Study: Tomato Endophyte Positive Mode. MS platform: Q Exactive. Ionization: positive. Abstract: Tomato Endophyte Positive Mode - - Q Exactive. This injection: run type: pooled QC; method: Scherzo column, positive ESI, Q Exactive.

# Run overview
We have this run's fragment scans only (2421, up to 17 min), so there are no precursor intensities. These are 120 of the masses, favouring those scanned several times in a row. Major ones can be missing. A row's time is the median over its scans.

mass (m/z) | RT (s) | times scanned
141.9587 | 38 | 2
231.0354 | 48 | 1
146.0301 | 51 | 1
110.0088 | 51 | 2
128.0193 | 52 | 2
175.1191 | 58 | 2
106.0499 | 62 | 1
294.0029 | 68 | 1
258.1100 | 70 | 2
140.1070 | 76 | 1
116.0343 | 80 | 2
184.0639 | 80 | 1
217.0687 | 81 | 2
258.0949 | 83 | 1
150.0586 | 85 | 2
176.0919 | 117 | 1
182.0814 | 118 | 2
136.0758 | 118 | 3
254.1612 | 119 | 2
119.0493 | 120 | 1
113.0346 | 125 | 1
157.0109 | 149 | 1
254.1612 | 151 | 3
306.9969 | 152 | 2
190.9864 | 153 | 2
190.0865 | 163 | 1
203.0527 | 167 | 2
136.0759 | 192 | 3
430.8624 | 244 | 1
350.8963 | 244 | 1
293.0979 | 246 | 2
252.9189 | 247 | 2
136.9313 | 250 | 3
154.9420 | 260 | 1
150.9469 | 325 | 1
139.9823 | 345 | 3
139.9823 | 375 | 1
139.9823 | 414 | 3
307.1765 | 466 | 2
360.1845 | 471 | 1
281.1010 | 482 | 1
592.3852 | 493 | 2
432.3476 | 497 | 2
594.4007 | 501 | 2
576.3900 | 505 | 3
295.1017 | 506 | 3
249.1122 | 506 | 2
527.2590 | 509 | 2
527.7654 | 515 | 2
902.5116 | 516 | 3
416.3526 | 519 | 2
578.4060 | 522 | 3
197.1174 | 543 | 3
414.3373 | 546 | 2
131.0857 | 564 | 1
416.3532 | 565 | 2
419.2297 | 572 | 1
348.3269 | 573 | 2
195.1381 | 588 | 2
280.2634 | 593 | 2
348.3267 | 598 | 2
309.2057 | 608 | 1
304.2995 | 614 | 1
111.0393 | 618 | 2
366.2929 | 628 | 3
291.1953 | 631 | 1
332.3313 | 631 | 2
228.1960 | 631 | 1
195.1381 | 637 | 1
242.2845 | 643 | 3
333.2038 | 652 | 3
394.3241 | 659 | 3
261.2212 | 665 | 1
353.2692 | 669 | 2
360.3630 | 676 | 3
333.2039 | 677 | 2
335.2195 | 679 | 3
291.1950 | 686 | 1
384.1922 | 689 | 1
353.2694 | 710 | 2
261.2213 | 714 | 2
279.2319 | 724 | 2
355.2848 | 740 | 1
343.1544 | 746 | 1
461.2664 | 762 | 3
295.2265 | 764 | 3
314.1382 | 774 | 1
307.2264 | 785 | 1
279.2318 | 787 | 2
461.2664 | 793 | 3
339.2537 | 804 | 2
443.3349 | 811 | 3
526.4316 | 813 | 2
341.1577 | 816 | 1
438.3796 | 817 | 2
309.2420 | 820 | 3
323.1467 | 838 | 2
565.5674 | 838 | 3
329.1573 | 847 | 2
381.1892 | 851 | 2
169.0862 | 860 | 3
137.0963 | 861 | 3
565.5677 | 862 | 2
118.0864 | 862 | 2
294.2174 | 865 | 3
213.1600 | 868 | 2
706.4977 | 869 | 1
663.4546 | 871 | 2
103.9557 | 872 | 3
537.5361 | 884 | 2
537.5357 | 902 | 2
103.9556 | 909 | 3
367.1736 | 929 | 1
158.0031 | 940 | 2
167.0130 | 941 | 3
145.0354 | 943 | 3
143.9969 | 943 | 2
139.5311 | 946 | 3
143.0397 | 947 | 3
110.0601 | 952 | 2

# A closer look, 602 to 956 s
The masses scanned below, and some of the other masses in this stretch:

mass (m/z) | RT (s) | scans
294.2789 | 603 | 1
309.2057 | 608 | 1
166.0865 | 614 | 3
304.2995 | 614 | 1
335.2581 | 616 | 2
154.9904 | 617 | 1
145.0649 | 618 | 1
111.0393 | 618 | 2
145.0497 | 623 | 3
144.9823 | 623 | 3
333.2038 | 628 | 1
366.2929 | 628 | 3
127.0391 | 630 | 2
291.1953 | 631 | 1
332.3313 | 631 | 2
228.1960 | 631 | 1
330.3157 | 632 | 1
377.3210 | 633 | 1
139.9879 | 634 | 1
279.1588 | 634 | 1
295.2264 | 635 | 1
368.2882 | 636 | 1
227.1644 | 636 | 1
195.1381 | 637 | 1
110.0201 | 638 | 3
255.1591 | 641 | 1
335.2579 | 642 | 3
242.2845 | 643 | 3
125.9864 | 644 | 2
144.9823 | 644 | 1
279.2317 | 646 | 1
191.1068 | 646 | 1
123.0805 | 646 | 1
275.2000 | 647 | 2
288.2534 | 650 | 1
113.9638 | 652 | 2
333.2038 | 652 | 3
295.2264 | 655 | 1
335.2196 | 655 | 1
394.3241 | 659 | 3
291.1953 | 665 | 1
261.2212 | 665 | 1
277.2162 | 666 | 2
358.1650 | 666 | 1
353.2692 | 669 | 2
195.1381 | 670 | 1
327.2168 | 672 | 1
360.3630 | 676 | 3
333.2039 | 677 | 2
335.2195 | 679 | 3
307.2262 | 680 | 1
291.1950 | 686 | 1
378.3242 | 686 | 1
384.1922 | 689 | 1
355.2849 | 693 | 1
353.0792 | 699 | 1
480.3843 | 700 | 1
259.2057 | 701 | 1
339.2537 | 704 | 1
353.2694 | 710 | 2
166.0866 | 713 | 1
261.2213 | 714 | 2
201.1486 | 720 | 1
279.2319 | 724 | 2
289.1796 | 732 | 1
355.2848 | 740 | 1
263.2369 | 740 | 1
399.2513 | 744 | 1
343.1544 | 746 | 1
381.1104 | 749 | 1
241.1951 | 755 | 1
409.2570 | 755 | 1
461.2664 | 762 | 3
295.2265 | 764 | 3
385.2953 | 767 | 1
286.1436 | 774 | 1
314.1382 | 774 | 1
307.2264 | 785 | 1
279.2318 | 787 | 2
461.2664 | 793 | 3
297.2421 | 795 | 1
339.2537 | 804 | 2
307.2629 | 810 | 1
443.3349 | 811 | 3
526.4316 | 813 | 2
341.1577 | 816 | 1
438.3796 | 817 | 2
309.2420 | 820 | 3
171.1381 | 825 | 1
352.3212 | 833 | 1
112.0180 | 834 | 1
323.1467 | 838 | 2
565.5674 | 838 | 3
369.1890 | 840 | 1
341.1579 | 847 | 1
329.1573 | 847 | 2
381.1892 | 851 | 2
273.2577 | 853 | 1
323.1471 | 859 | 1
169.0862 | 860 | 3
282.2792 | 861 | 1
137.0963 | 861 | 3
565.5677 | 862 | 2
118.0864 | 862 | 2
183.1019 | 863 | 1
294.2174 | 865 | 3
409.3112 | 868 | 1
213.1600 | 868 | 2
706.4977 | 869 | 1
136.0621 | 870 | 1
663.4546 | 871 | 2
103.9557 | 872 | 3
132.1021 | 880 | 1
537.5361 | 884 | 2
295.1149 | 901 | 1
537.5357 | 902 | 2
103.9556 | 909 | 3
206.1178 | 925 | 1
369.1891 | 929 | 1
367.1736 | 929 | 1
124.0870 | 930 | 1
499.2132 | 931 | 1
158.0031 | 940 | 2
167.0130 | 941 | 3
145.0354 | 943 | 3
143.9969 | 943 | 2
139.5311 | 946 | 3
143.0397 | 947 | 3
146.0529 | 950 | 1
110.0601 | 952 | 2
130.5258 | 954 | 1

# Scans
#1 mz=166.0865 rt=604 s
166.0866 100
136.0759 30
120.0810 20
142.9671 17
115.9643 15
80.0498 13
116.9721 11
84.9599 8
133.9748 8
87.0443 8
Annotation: The ion is C9H12NO2+.

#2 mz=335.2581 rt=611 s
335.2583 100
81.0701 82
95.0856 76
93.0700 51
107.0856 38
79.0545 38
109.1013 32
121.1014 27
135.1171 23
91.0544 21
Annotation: A weak lead: MG 18:3, C21H36O4, [M+H-H2O]+. (p = 0.69).
Assigned peaks: m/z 79.0545 C6H7+; m/z 81.0701 C6H9+; m/z 91.0544 C7H7+; m/z 93.0700 C7H9+; m/z 95.0856 C7H11+; m/z 107.0856 C8H11+; m/z 109.1013 C8H13+; m/z 121.1014 C9H13+; m/z 135.1171 C10H15+; m/z 335.2583 C21H35O3+ (precursor)

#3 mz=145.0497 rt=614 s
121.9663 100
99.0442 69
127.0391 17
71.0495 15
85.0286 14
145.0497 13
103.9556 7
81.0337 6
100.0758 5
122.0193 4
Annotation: The ion is C6H9O4+. (p = 1.00).
Assigned peaks: m/z 71.0495 C4H7O+ (C2H2O3 lost); m/z 81.0337 C5H5O+ (CH2O2 + H2O lost); m/z 85.0286 C4H5O2+ (C2H4O2 lost); m/z 99.0442 C5H7O2+ (CH2O2 lost); m/z 127.0391 C6H7O3+ (H2O lost); m/z 145.0497 C6H9O4+ (precursor)

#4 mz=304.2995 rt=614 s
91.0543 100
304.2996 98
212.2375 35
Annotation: [M]+ of C21H38N: Benzododecinium, CCCCCCCCCCCC[N+](C)(C)Cc1ccccc1, or an isomer much like it. (p = 0.97). Likely class: Benzene and substituted derivatives.
Assigned peaks: m/z 91.0543 C7H7+; m/z 212.2375 C14H30N+ (C7H8 lost); m/z 304.2996 C21H38N+ (precursor)

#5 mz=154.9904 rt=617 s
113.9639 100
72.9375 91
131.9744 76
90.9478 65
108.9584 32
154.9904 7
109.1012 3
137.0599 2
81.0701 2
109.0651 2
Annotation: Reads as inorganic or metal-containing ion. (p = 0.80)

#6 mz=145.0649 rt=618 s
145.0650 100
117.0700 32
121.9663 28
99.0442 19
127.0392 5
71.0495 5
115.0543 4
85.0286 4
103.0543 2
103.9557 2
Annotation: The ion is C10H9O+.

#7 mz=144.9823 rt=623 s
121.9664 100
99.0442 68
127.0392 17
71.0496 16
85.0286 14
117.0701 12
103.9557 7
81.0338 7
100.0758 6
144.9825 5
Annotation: Reads as inorganic or metal-containing ion. A better scan would help confirm this. (p = 0.78)

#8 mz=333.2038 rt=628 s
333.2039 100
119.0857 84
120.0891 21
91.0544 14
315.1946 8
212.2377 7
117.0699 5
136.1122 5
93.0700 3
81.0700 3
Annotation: Ion C18H30NaO4+, likely [M+Na]+ of C18H30O4; structure open. (p = 0.88).
Assigned peaks: m/z 81.0700 C6H9+; m/z 91.0544 C7H7+; m/z 93.0700 C7H9+; m/z 117.0699 C9H9+; m/z 119.0857 C9H11+; m/z 315.1946 C18H28NaO3+ (H2O lost); m/z 333.2039 C18H30NaO4+ (precursor)

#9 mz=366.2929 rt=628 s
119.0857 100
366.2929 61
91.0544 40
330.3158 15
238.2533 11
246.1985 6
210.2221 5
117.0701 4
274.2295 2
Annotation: Ion C23H41ClN+, likely [M+H]+ of C23H40ClN; structure open. (p = 0.70). Likely class: Benzene and substituted derivatives.
Assigned peaks: m/z 91.0544 C7H7+; m/z 117.0701 C9H9+; m/z 119.0857 C9H11+; m/z 210.2221 C14H28N+; m/z 238.2533 C16H32N+; m/z 246.1985 C14H29ClN+; m/z 330.3158 C23H40N+ (HCl lost); m/z 366.2929 C23H41ClN+ (precursor)

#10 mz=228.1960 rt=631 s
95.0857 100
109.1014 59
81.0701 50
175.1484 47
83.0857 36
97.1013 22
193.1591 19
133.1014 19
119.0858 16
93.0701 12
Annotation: The ion is C13H26NO2+. (p = 1.00). Likely class: Fatty Acyls.
Assigned peaks: m/z 81.0701 C6H9+; m/z 83.0857 C6H11+; m/z 93.0701 C7H9+; m/z 95.0857 C7H11+; m/z 97.1013 C7H13+; m/z 109.1014 C8H13+; m/z 119.0858 C9H11+; m/z 133.1014 C10H13+; m/z 175.1484 C13H19+ (2 H2O + NH3 lost); m/z 193.1591 C13H21O+ (H2O + NH3 lost)

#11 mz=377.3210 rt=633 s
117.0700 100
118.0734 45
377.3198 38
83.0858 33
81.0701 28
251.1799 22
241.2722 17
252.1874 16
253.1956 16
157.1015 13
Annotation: The ion is C28H41+. (p = 0.92). Likely class: Steroids and steroid derivatives. A better scan would help confirm this.
Possible structures (probability): 8% CC(C)C(C)C=CC(C)C1CCC2C3=CC=C4C=CCCC4(C)C3=CCC21C as [M+H]+; 3% 1alpha-hydroxyvitamin D2, C=C1C(=CC=C2CCCC3(C)C2CCC3C(C)C=CC(C)C(C)C)CC(O)CC1O as [M+H-2H2O]+; 89% other
Assigned peaks: m/z 81.0701 C6H9+; m/z 83.0858 C6H11+; m/z 117.0700 C9H9+; m/z 157.1015 C12H13+; m/z 251.1799 C19H23+; m/z 252.1874 C19H24+•; m/z 253.1956 C19H25+; m/z 377.3198 C28H41+ (precursor)

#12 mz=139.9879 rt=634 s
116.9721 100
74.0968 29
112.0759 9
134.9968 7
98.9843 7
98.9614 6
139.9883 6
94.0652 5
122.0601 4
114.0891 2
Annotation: Reads as inorganic or metal-containing ion. (p = 0.80)

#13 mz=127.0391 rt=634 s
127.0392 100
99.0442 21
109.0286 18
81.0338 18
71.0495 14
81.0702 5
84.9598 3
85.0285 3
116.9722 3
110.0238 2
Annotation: The ion is C6H7O3+. (p = 1.00).
Assigned peaks: m/z 71.0495 C4H7O+ (C2O2 lost); m/z 81.0338 C5H5O+ (CH2O2 lost); m/z 85.0285 C4H5O2+ (C2H2O lost); m/z 99.0442 C5H7O2+ (CO lost); m/z 109.0286 C6H5O2+ (H2O lost); m/z 127.0392 C6H7O3+ (precursor)

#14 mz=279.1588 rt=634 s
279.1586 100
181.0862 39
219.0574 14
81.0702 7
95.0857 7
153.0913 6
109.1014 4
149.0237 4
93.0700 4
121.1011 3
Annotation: Ion formula probably C16H23O4+. (p = 0.67).
Assigned peaks: m/z 81.0702 C6H9+; m/z 93.0700 C7H9+; m/z 95.0857 C7H11+; m/z 109.1014 C8H13+; m/z 121.1011 C9H13+; m/z 149.0237 C8H5O3+; m/z 153.0913 C9H13O2+; m/z 181.0862 C10H13O3+ (C6H10O lost); m/z 279.1586 C16H23O4+ (precursor)

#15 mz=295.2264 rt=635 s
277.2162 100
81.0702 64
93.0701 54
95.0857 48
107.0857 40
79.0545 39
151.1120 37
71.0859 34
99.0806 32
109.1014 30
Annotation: The ion is C18H31O3+. (p = 1.00).
Assigned peaks: m/z 71.0859 C5H11+; m/z 79.0545 C6H7+; m/z 81.0702 C6H9+; m/z 93.0701 C7H9+; m/z 95.0857 C7H11+; m/z 99.0806 C6H11O+; m/z 107.0857 C8H11+; m/z 109.1014 C8H13+; m/z 151.1120 C10H15O+; m/z 277.2162 C18H29O2+ (H2O lost)

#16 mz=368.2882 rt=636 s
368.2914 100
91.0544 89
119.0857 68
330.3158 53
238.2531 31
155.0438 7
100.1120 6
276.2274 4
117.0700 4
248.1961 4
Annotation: Small ions: 119.0857 C9H11+, 100.1120 C6H14N+, 91.0544 C7H7+. Possible markers: 91.0544 (benzyl or tropylium). No confident formula. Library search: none.

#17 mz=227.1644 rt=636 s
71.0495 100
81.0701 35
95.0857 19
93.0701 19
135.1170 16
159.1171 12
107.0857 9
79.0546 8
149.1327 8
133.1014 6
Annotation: The ion is C13H23O3+. (p = 1.00).
Assigned peaks: m/z 71.0495 C4H7O+; m/z 79.0546 C6H7+; m/z 81.0701 C6H9+; m/z 93.0701 C7H9+; m/z 95.0857 C7H11+; m/z 107.0857 C8H11+; m/z 133.1014 C10H13+; m/z 135.1170 C10H15+ (C3H8O3 lost); m/z 149.1327 C11H17+ (C2H6O3 lost); m/z 159.1171 C12H15+

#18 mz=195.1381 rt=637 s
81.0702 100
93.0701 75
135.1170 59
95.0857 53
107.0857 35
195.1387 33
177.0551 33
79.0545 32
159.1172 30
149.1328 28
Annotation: The ion is C12H19O2+. (p = 1.00).
Assigned peaks: m/z 79.0545 C6H7+; m/z 81.0702 C6H9+; m/z 93.0701 C7H9+; m/z 95.0857 C7H11+; m/z 107.0857 C8H11+ (C4H8O2 lost); m/z 135.1170 C10H15+ (C2H4O2 lost); m/z 149.1328 C11H17+ (CH2O2 lost); m/z 159.1172 C12H15+ (2 H2O lost); m/z 195.1387 C12H19O2+ (precursor)

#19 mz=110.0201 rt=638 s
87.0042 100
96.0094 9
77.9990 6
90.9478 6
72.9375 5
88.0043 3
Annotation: Reads as inorganic or metal-containing ion. A better scan would help confirm this. (p = 0.90)

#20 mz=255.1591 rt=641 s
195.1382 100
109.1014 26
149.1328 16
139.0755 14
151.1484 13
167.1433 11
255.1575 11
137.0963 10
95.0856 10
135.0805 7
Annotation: The ion is C14H23O4+. (p = 0.99).
Assigned peaks: m/z 95.0856 C7H11+; m/z 109.1014 C8H13+; m/z 135.0805 C9H11O+; m/z 137.0963 C9H13O+; m/z 139.0755 C8H11O2+; m/z 149.1328 C11H17+; m/z 151.1484 C11H19+; m/z 167.1433 C11H19O+ (C3H4O3 lost); m/z 195.1382 C12H19O2+ (C2H4O2 lost); m/z 255.1575 C14H23O4+ (precursor)

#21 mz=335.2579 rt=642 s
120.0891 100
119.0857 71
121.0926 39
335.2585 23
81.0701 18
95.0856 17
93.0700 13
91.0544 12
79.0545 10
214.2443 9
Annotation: The ion is C21H35O3+.

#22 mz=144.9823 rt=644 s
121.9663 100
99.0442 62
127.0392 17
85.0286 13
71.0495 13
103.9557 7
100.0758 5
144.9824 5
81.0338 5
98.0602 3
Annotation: Reads as inorganic or metal-containing ion. A better scan would help confirm this. (p = 0.78)

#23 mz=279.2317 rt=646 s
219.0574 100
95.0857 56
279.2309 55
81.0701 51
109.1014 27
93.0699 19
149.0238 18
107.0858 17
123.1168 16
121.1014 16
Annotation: The ion is C18H31O2+. (p = 1.00).
Assigned peaks: m/z 81.0701 C6H9+; m/z 93.0699 C7H9+; m/z 95.0857 C7H11+; m/z 107.0858 C8H11+; m/z 109.1014 C8H13+; m/z 121.1014 C9H13+; m/z 123.1168 C9H15+; m/z 279.2309 C18H31O2+ (precursor)

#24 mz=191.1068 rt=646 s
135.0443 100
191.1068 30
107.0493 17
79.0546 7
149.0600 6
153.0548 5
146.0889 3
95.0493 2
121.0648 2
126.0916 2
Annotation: The ion is C12H15O2+. (p = 1.00).
Assigned peaks: m/z 79.0546 C6H7+; m/z 107.0493 C7H7O+ (C5H8O lost); m/z 135.0443 C8H7O2+ (C4H8 lost); m/z 149.0600 C9H9O2+ (C3H6 lost); m/z 191.1068 C12H15O2+ (precursor)

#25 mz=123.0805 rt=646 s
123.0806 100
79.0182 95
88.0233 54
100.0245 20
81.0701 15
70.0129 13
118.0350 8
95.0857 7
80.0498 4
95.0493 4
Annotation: Ion C8H11O+, likely [M+H]+ of C8H10O; structure open. (p = 0.98).
Possible structures for C8H10O [M+H]+ (probability): 13% 4-Ethylphenol, CCc1ccc(O)cc1; 5% 1-Phenylethanol, CC(O)c1ccccc1; 4% 2-Methylbenzyl alcohol, Cc1ccccc1CO; 3% 2,6-Xylenol, Cc1cccc(C)c1O; 75% other
Assigned peaks: m/z 79.0182 C5H3O+ (C3H8 lost); m/z 81.0701 C6H9+ (C2H2O lost); m/z 95.0493 C6H7O+ (C2H4 lost); m/z 95.0857 C7H11+ (CO lost); m/z 123.0806 C8H11O+ (precursor)

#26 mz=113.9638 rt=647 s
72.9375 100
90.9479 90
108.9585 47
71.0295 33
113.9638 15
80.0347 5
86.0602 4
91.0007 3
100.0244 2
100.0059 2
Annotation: Probably not a sample metabolite as such: iron adduct ion, FeC2H4NO+. (p = 0.97)

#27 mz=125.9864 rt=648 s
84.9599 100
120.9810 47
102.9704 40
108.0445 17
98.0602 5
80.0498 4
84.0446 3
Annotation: Probably not a sample metabolite as such: calcium adduct ion, CaC3H4NO2+. (p = 0.65)

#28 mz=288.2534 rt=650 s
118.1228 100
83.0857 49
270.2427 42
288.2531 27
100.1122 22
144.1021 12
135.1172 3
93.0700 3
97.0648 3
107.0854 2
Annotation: Ion C16H34NO3+, likely [M+H]+ of C16H33NO3; structure open. (p = 1.00). Likely class: Fatty Acyls.
Assigned peaks: m/z 83.0857 C6H11+; m/z 100.1122 C6H14N+; m/z 118.1228 C6H16NO+; m/z 144.1021 C7H14NO2+; m/z 270.2427 C16H32NO2+ (H2O lost); m/z 288.2531 C16H34NO3+ (precursor)

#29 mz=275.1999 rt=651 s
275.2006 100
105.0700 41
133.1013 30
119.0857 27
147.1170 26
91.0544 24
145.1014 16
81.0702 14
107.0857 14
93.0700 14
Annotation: The ion is C18H27O2+. (p = 1.00). Likely class: Fatty Acyls. Possibly formed in the source.
Assigned peaks: m/z 81.0702 C6H9+; m/z 91.0544 C7H7+; m/z 93.0700 C7H9+; m/z 105.0700 C8H9+; m/z 107.0857 C8H11+; m/z 119.0857 C9H11+; m/z 133.1013 C10H13+; m/z 145.1014 C11H13+; m/z 147.1170 C11H15+; m/z 275.2006 C18H27O2+ (precursor)

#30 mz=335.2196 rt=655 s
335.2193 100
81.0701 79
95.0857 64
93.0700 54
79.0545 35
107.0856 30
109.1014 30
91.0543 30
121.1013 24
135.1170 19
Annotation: Ion C18H32NaO4+, likely [M+Na]+ of C18H32O4; structure open. (p = 0.92).
Assigned peaks: m/z 79.0545 C6H7+; m/z 81.0701 C6H9+; m/z 91.0543 C7H7+; m/z 93.0700 C7H9+; m/z 95.0857 C7H11+; m/z 107.0856 C8H11+; m/z 109.1014 C8H13+; m/z 121.1013 C9H13+; m/z 135.1170 C10H15+; m/z 335.2193 C18H32NaO4+ (precursor)

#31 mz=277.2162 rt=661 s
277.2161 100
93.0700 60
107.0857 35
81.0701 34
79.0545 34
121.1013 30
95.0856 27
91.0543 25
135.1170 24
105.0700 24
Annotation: The ion is C18H29O2+. (p = 1.00).
Assigned peaks: m/z 79.0545 C6H7+; m/z 81.0701 C6H9+; m/z 91.0543 C7H7+; m/z 93.0700 C7H9+; m/z 95.0856 C7H11+; m/z 105.0700 C8H9+; m/z 107.0857 C8H11+; m/z 121.1013 C9H13+; m/z 135.1170 C10H15+; m/z 277.2161 C18H29O2+ (precursor)

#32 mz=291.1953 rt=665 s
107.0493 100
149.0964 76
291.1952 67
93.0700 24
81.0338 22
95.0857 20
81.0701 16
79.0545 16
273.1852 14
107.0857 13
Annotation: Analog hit: FA 18:3;O | [M+H-H2O]+ | delta +13.9793 | +O -H2. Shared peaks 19, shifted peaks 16. That gives C18H27O3+. Likely change: CH2 oxidized to a carbonyl. The link is tentative.
Assigned peaks: m/z 79.0545 C6H7+; m/z 81.0338 C5H5O+; m/z 81.0701 C6H9+; m/z 93.0700 C7H9+; m/z 95.0857 C7H11+; m/z 107.0493 C7H7O+; m/z 107.0857 C8H11+; m/z 149.0964 C10H13O+; m/z 273.1852 C18H25O2+ (H2O lost); m/z 291.1952 C18H27O3+ (precursor)

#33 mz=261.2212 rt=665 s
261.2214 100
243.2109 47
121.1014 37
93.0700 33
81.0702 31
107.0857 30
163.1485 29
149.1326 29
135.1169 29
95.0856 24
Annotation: The ion is C18H29O+. (p = 1.00). Likely class: Fatty Acyls.
Assigned peaks: m/z 81.0702 C6H9+; m/z 93.0700 C7H9+; m/z 95.0856 C7H11+; m/z 107.0857 C8H11+; m/z 121.1014 C9H13+; m/z 135.1169 C10H15+; m/z 149.1326 C11H17+; m/z 163.1485 C12H19+ (C6H10O lost); m/z 243.2109 C18H27+ (H2O lost); m/z 261.2214 C18H29O+ (precursor)

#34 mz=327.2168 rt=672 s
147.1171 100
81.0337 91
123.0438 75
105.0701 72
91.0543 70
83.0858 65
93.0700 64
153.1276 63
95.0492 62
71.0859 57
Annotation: Ion formula probably C18H31O5+. (p = 0.81).
Assigned peaks: m/z 71.0859 C5H11+; m/z 81.0337 C5H5O+; m/z 83.0858 C6H11+; m/z 91.0543 C7H7+; m/z 93.0700 C7H9+; m/z 95.0492 C6H7O+; m/z 105.0701 C8H9+; m/z 123.0438 C7H7O2+; m/z 147.1171 C11H15+; m/z 153.1276 C10H17O+

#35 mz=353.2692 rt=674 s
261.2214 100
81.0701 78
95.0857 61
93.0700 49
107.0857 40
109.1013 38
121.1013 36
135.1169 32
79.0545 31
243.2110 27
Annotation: The ion is C21H37O4+. (p = 1.00). Likely class: Fatty Acyls.
Assigned peaks: m/z 79.0545 C6H7+; m/z 81.0701 C6H9+; m/z 93.0700 C7H9+; m/z 95.0857 C7H11+; m/z 107.0857 C8H11+; m/z 109.1013 C8H13+; m/z 121.1013 C9H13+; m/z 135.1169 C10H15+; m/z 243.2110 C18H27+; m/z 261.2214 C18H29O+ (C3H8O3 lost)

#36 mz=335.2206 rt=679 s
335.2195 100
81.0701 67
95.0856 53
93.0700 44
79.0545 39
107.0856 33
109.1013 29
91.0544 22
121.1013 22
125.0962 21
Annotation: Ion C18H32NaO4+, likely [M+Na]+ of C18H32O4; structure open. (p = 0.90).
Assigned peaks: m/z 79.0545 C6H7+; m/z 81.0701 C6H9+; m/z 91.0544 C7H7+; m/z 93.0700 C7H9+; m/z 95.0856 C7H11+; m/z 107.0856 C8H11+; m/z 109.1013 C8H13+; m/z 121.1013 C9H13+; m/z 125.0962 C8H13O+; m/z 335.2195 C18H32NaO4+ (precursor)

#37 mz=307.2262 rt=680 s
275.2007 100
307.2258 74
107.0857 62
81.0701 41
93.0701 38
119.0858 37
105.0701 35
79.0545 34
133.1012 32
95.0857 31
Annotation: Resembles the [M+H-2H2O]+ spectrum of FA 18:2;O3 (m/z 293.2111); the precursor differs by +CH2. (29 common, 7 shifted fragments) That gives C19H31O3+. Reads as one more CH2 (methylated form or homolog). The link is tentative.
Assigned peaks: m/z 79.0545 C6H7+; m/z 81.0701 C6H9+; m/z 93.0701 C7H9+; m/z 95.0857 C7H11+; m/z 105.0701 C8H9+; m/z 107.0857 C8H11+; m/z 119.0858 C9H11+; m/z 133.1012 C10H13+; m/z 275.2007 C18H27O2+ (CH4O lost); m/z 307.2258 C19H31O3+ (precursor)

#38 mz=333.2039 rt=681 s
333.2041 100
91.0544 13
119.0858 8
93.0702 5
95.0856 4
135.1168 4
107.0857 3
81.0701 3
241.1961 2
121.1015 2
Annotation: Ion C18H30NaO4+, likely [M+Na]+ of C18H30O4; structure open. (p = 0.97).
Assigned peaks: m/z 81.0701 C6H9+; m/z 91.0544 C7H7+; m/z 93.0702 C7H9+; m/z 95.0856 C7H11+; m/z 107.0857 C8H11+; m/z 119.0858 C9H11+; m/z 121.1015 C9H13+; m/z 135.1168 C10H15+; m/z 241.1961 C18H25+; m/z 333.2041 C18H30NaO4+ (precursor)

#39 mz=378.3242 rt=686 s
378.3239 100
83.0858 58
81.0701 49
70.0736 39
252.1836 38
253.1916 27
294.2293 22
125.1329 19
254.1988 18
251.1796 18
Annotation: Ion formula probably C28H41+. What was isolated is the M+1 isotope of that ion.

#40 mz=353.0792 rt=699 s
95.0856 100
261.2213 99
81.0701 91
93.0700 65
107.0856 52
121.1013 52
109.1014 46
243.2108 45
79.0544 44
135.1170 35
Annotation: Small ions: 135.1170 C10H15+, 121.1013 C9H13+, 109.1014 C8H13+, 107.0856 C8H11+, 95.0856 C7H11+, 93.0700 C7H9+, 81.0701 C6H9+, 79.0544 C6H7+. No confident formula. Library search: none.

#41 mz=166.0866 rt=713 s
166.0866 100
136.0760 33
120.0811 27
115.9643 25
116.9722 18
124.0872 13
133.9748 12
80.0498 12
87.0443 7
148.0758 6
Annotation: Ion C9H12NO2+, likely [M+H]+ of C9H11NO2; structure open. (p = 0.71).
Possible structures for C9H11NO2 [M+H]+ (probability): 18% Phenylalanine, NC(Cc1ccccc1)C(=O)O; 3% 3-(hydroxymethyl)-6,7-dihydro-5H-indolizin-8-one, O=C1CCCn2c(CO)ccc21; 79% other
Assigned peaks: m/z 80.0498 C5H6N+ (C4H6O2 lost); m/z 87.0443 C4H7O2+ (C5H5N lost); m/z 120.0811 C8H10N+ (CH2O2 lost); m/z 136.0760 C8H10NO+ (CH2O lost); m/z 148.0758 C9H10NO+ (H2O lost); m/z 166.0866 C9H12NO2+ (precursor)

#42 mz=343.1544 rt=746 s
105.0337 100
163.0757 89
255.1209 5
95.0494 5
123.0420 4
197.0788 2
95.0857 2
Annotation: Tentatively Di(propylene glycol) dibenzoate, CC(COCC(C)OC(=O)c1ccccc1)OC(=O)c1ccccc1 (C20H22O5, [M+H]+). (p = 0.59). Likely class: Benzene and substituted derivatives.
Possible structures for C20H22O5 [M+H]+ (probability): 59% Di(propylene glycol) dibenzoate, CC(COCC(C)OC(=O)c1ccccc1)OC(=O)c1ccccc1; 11% 2-(2-benzoyloxypropoxy)propyl benzoate, CC(COC(=O)c1ccccc1)OCC(C)OC(=O)c1ccccc1; 10% 3-(3-benzoyloxypropoxy)propyl benzoate, O=C(OCCCOCCCOC(=O)c1ccccc1)c1ccccc1; 9% 2-(1-benzoyloxypropan-2-yloxy)propyl benzoate, CC(COC(=O)c1ccccc1)OC(C)COC(=O)c1ccccc1; 11% other
Assigned peaks: m/z 95.0494 C6H7O+; m/z 105.0337 C7H5O+; m/z 163.0757 C10H11O2+

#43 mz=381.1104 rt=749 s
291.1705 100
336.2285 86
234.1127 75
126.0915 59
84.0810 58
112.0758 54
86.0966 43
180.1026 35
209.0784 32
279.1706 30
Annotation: Appears at about the same time as scan 42, and together they fit one molecule, C20H22O5, as [M+H]+ there and [M+K]+ here. Without that clue: Small ions: 126.0915 C7H12NO+, 112.0758 C6H10NO+, 86.0966 C5H12N+, 84.0810 C5H10N+. Possible markers: 86.0966 (leucine or isoleucine immonium), 84.0810 (lysine or pipecolate immonium). No confident formula. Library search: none.

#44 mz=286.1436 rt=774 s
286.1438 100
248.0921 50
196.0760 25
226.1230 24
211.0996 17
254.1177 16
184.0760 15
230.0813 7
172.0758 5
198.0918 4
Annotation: Precursor loses CH4O to 254.1177, C4H8 to 230.0813, C2H4O2 to 226.1230. No confident formula. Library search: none.

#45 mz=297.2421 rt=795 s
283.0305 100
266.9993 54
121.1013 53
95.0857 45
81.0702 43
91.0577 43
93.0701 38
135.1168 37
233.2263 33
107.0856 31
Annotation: The ion is C18H33O3+. (p = 1.00).
Assigned peaks: m/z 81.0702 C6H9+; m/z 93.0701 C7H9+; m/z 95.0857 C7H11+; m/z 107.0856 C8H11+; m/z 121.1013 C9H13+; m/z 135.1168 C10H15+; m/z 233.2263 C17H29+ (CH2O2 + H2O lost)

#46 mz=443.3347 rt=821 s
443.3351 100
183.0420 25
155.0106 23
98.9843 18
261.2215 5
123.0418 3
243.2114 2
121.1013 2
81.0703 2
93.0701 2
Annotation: The ion is C23H48NaO6+. Another ion of the same compound would help confirm this.

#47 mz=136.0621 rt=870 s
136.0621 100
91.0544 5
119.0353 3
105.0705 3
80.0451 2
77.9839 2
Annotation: The ion is C5H6N5+.

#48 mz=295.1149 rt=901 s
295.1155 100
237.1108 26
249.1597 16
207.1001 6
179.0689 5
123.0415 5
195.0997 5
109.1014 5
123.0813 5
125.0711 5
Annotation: Small ions: 125.0711 C6H9N2O+, 123.0813 C8H11O+, 109.1014 C8H13+. No confident formula. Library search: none.

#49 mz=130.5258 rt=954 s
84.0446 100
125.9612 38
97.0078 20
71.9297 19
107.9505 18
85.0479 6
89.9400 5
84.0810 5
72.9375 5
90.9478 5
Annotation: No confident formula. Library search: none.

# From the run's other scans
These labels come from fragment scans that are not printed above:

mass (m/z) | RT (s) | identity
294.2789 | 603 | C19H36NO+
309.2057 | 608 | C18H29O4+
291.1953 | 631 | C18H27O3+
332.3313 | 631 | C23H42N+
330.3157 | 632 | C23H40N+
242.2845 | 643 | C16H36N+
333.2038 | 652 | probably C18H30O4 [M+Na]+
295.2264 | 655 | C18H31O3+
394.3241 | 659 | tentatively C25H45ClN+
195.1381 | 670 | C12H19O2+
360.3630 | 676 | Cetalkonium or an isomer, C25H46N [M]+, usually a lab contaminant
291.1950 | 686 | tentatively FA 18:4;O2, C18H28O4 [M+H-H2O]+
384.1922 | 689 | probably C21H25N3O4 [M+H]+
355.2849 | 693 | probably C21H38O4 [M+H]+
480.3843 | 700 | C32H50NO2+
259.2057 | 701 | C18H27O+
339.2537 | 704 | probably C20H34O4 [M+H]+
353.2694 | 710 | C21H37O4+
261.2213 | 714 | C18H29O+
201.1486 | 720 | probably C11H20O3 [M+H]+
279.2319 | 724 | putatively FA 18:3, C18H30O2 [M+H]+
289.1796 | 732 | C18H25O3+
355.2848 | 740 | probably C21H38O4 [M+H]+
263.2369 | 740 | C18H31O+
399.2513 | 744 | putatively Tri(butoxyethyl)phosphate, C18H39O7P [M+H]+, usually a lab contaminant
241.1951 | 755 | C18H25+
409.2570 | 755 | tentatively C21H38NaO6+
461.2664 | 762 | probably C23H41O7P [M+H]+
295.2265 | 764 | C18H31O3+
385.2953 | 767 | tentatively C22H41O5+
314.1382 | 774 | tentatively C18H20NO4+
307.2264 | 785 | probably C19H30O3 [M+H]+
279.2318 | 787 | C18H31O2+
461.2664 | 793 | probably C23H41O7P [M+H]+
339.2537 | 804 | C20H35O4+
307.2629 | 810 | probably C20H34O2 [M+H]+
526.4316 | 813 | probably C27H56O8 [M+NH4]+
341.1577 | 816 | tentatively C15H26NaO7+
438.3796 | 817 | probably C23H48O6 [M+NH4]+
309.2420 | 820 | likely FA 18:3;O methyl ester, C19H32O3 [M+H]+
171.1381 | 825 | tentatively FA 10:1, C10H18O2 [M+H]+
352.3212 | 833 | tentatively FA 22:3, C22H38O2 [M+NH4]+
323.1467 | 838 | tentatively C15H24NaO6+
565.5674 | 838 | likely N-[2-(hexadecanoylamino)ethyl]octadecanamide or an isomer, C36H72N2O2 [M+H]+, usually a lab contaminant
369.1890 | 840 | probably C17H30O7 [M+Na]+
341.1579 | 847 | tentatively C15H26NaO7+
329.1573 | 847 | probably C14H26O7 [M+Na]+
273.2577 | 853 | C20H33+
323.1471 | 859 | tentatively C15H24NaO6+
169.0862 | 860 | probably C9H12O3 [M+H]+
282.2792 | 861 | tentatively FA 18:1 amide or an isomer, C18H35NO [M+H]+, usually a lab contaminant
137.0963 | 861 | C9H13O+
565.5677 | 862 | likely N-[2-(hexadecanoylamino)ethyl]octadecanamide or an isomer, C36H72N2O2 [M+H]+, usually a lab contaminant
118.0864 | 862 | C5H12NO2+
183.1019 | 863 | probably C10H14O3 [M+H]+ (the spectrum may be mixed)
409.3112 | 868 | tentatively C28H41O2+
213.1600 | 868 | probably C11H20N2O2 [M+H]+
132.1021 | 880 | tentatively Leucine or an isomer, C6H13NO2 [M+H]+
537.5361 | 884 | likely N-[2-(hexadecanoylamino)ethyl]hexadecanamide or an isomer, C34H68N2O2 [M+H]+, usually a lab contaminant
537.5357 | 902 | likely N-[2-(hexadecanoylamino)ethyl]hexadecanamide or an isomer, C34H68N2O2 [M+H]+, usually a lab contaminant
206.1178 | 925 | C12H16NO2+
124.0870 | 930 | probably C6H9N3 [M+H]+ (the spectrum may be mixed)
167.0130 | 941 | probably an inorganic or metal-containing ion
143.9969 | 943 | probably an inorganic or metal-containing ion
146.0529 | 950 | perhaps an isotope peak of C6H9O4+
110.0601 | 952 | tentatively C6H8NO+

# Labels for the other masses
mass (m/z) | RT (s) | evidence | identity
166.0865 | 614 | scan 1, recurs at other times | probably C9H12NO2+ (perhaps background, or a peak's tail)
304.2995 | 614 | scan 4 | Benzododecinium or an isomer, C21H38N [M]+, usually a lab contaminant
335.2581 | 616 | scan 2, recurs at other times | tentatively MG 18:3, C21H36O4 [M+H-H2O]+ (perhaps background, or a peak's tail)
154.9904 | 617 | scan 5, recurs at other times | probably an inorganic or metal-containing ion (perhaps background, or a peak's tail)
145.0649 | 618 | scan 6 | probably C10H9O+
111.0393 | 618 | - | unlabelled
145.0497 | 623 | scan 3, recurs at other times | C6H9O4+ (perhaps background, or a peak's tail)
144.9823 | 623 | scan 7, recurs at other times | probably an inorganic or metal-containing ion (perhaps background, or a peak's tail)
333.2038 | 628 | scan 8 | probably C18H30O4 [M+Na]+
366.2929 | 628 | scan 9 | probably C23H40ClN [M+H]+
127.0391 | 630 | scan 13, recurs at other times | C6H7O3+ (perhaps background, or a peak's tail)
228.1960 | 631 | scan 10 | C13H26NO2+
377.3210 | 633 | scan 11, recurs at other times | probably C28H41+ (perhaps background, or a peak's tail)
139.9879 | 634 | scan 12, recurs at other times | probably an inorganic or metal-containing ion (perhaps background, or a peak's tail)
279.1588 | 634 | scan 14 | tentatively C16H23O4+
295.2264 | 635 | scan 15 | C18H31O3+
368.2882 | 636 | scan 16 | unlabelled
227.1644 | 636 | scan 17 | C13H23O3+
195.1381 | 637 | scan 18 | C12H19O2+
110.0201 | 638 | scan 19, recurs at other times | probably an inorganic or metal-containing ion (perhaps background, or a peak's tail)
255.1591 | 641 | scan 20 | C14H23O4+
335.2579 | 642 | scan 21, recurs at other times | probably C21H35O3+ (perhaps background, or a peak's tail)
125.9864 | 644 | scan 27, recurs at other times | probably a calcium adduct ion (perhaps background, or a peak's tail)
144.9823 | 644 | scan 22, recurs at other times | probably an inorganic or metal-containing ion (perhaps background, or a peak's tail)
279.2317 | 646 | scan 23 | C18H31O2+
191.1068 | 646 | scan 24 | C12H15O2+
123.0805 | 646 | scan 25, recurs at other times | probably C8H10O [M+H]+ (perhaps background, or a peak's tail)
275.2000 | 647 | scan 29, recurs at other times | C18H27O2+ (perhaps background, or a peak's tail)
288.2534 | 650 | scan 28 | probably C16H33NO3 [M+H]+
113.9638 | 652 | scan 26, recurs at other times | probably an iron adduct ion (perhaps background, or a peak's tail)
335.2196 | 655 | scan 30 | probably C18H32O4 [M+Na]+
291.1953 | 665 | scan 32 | C18H27O3+
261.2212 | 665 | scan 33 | C18H29O+
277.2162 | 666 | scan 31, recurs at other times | C18H29O2+ (perhaps background, or a peak's tail)
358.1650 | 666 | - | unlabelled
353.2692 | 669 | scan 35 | C21H37O4+
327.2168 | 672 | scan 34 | tentatively C18H31O5+
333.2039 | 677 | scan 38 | probably C18H30O4 [M+Na]+
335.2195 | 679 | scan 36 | probably C18H32O4 [M+Na]+
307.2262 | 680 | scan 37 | C19H31O3+
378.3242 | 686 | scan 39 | perhaps an isotope peak of C28H41+
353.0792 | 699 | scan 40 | unlabelled
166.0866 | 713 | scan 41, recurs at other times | probably C9H11NO2 [M+H]+ (perhaps background, or a peak's tail)
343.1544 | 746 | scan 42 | tentatively Di(propylene glycol) dibenzoate, C20H22O5 [M+H]+, usually a lab contaminant
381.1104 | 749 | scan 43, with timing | probably [M+K]+ of the molecule that gives 343.1544 (tentatively Di(propylene glycol) dibenzoate), usually a lab contaminant
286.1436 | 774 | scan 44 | unlabelled
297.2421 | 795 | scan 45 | C18H33O3+
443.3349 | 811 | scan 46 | probably C23H48NaO6+
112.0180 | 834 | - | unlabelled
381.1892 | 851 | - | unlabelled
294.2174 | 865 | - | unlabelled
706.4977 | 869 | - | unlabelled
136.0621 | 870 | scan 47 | probably C5H6N5+
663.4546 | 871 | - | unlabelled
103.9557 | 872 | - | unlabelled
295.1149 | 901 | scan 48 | unlabelled
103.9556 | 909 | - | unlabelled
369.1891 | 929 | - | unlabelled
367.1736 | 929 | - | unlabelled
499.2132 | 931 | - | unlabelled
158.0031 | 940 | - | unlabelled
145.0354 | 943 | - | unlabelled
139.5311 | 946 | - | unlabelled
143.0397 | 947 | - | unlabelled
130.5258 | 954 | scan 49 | unlabelled

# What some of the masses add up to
- At 746 s, 2 masses probably come from one molecule, tentatively Di(propylene glycol) dibenzoate (C20H22O5), usually a lab contaminant: 343.1544 [M+H]+ and 381.1104 [M+K]+.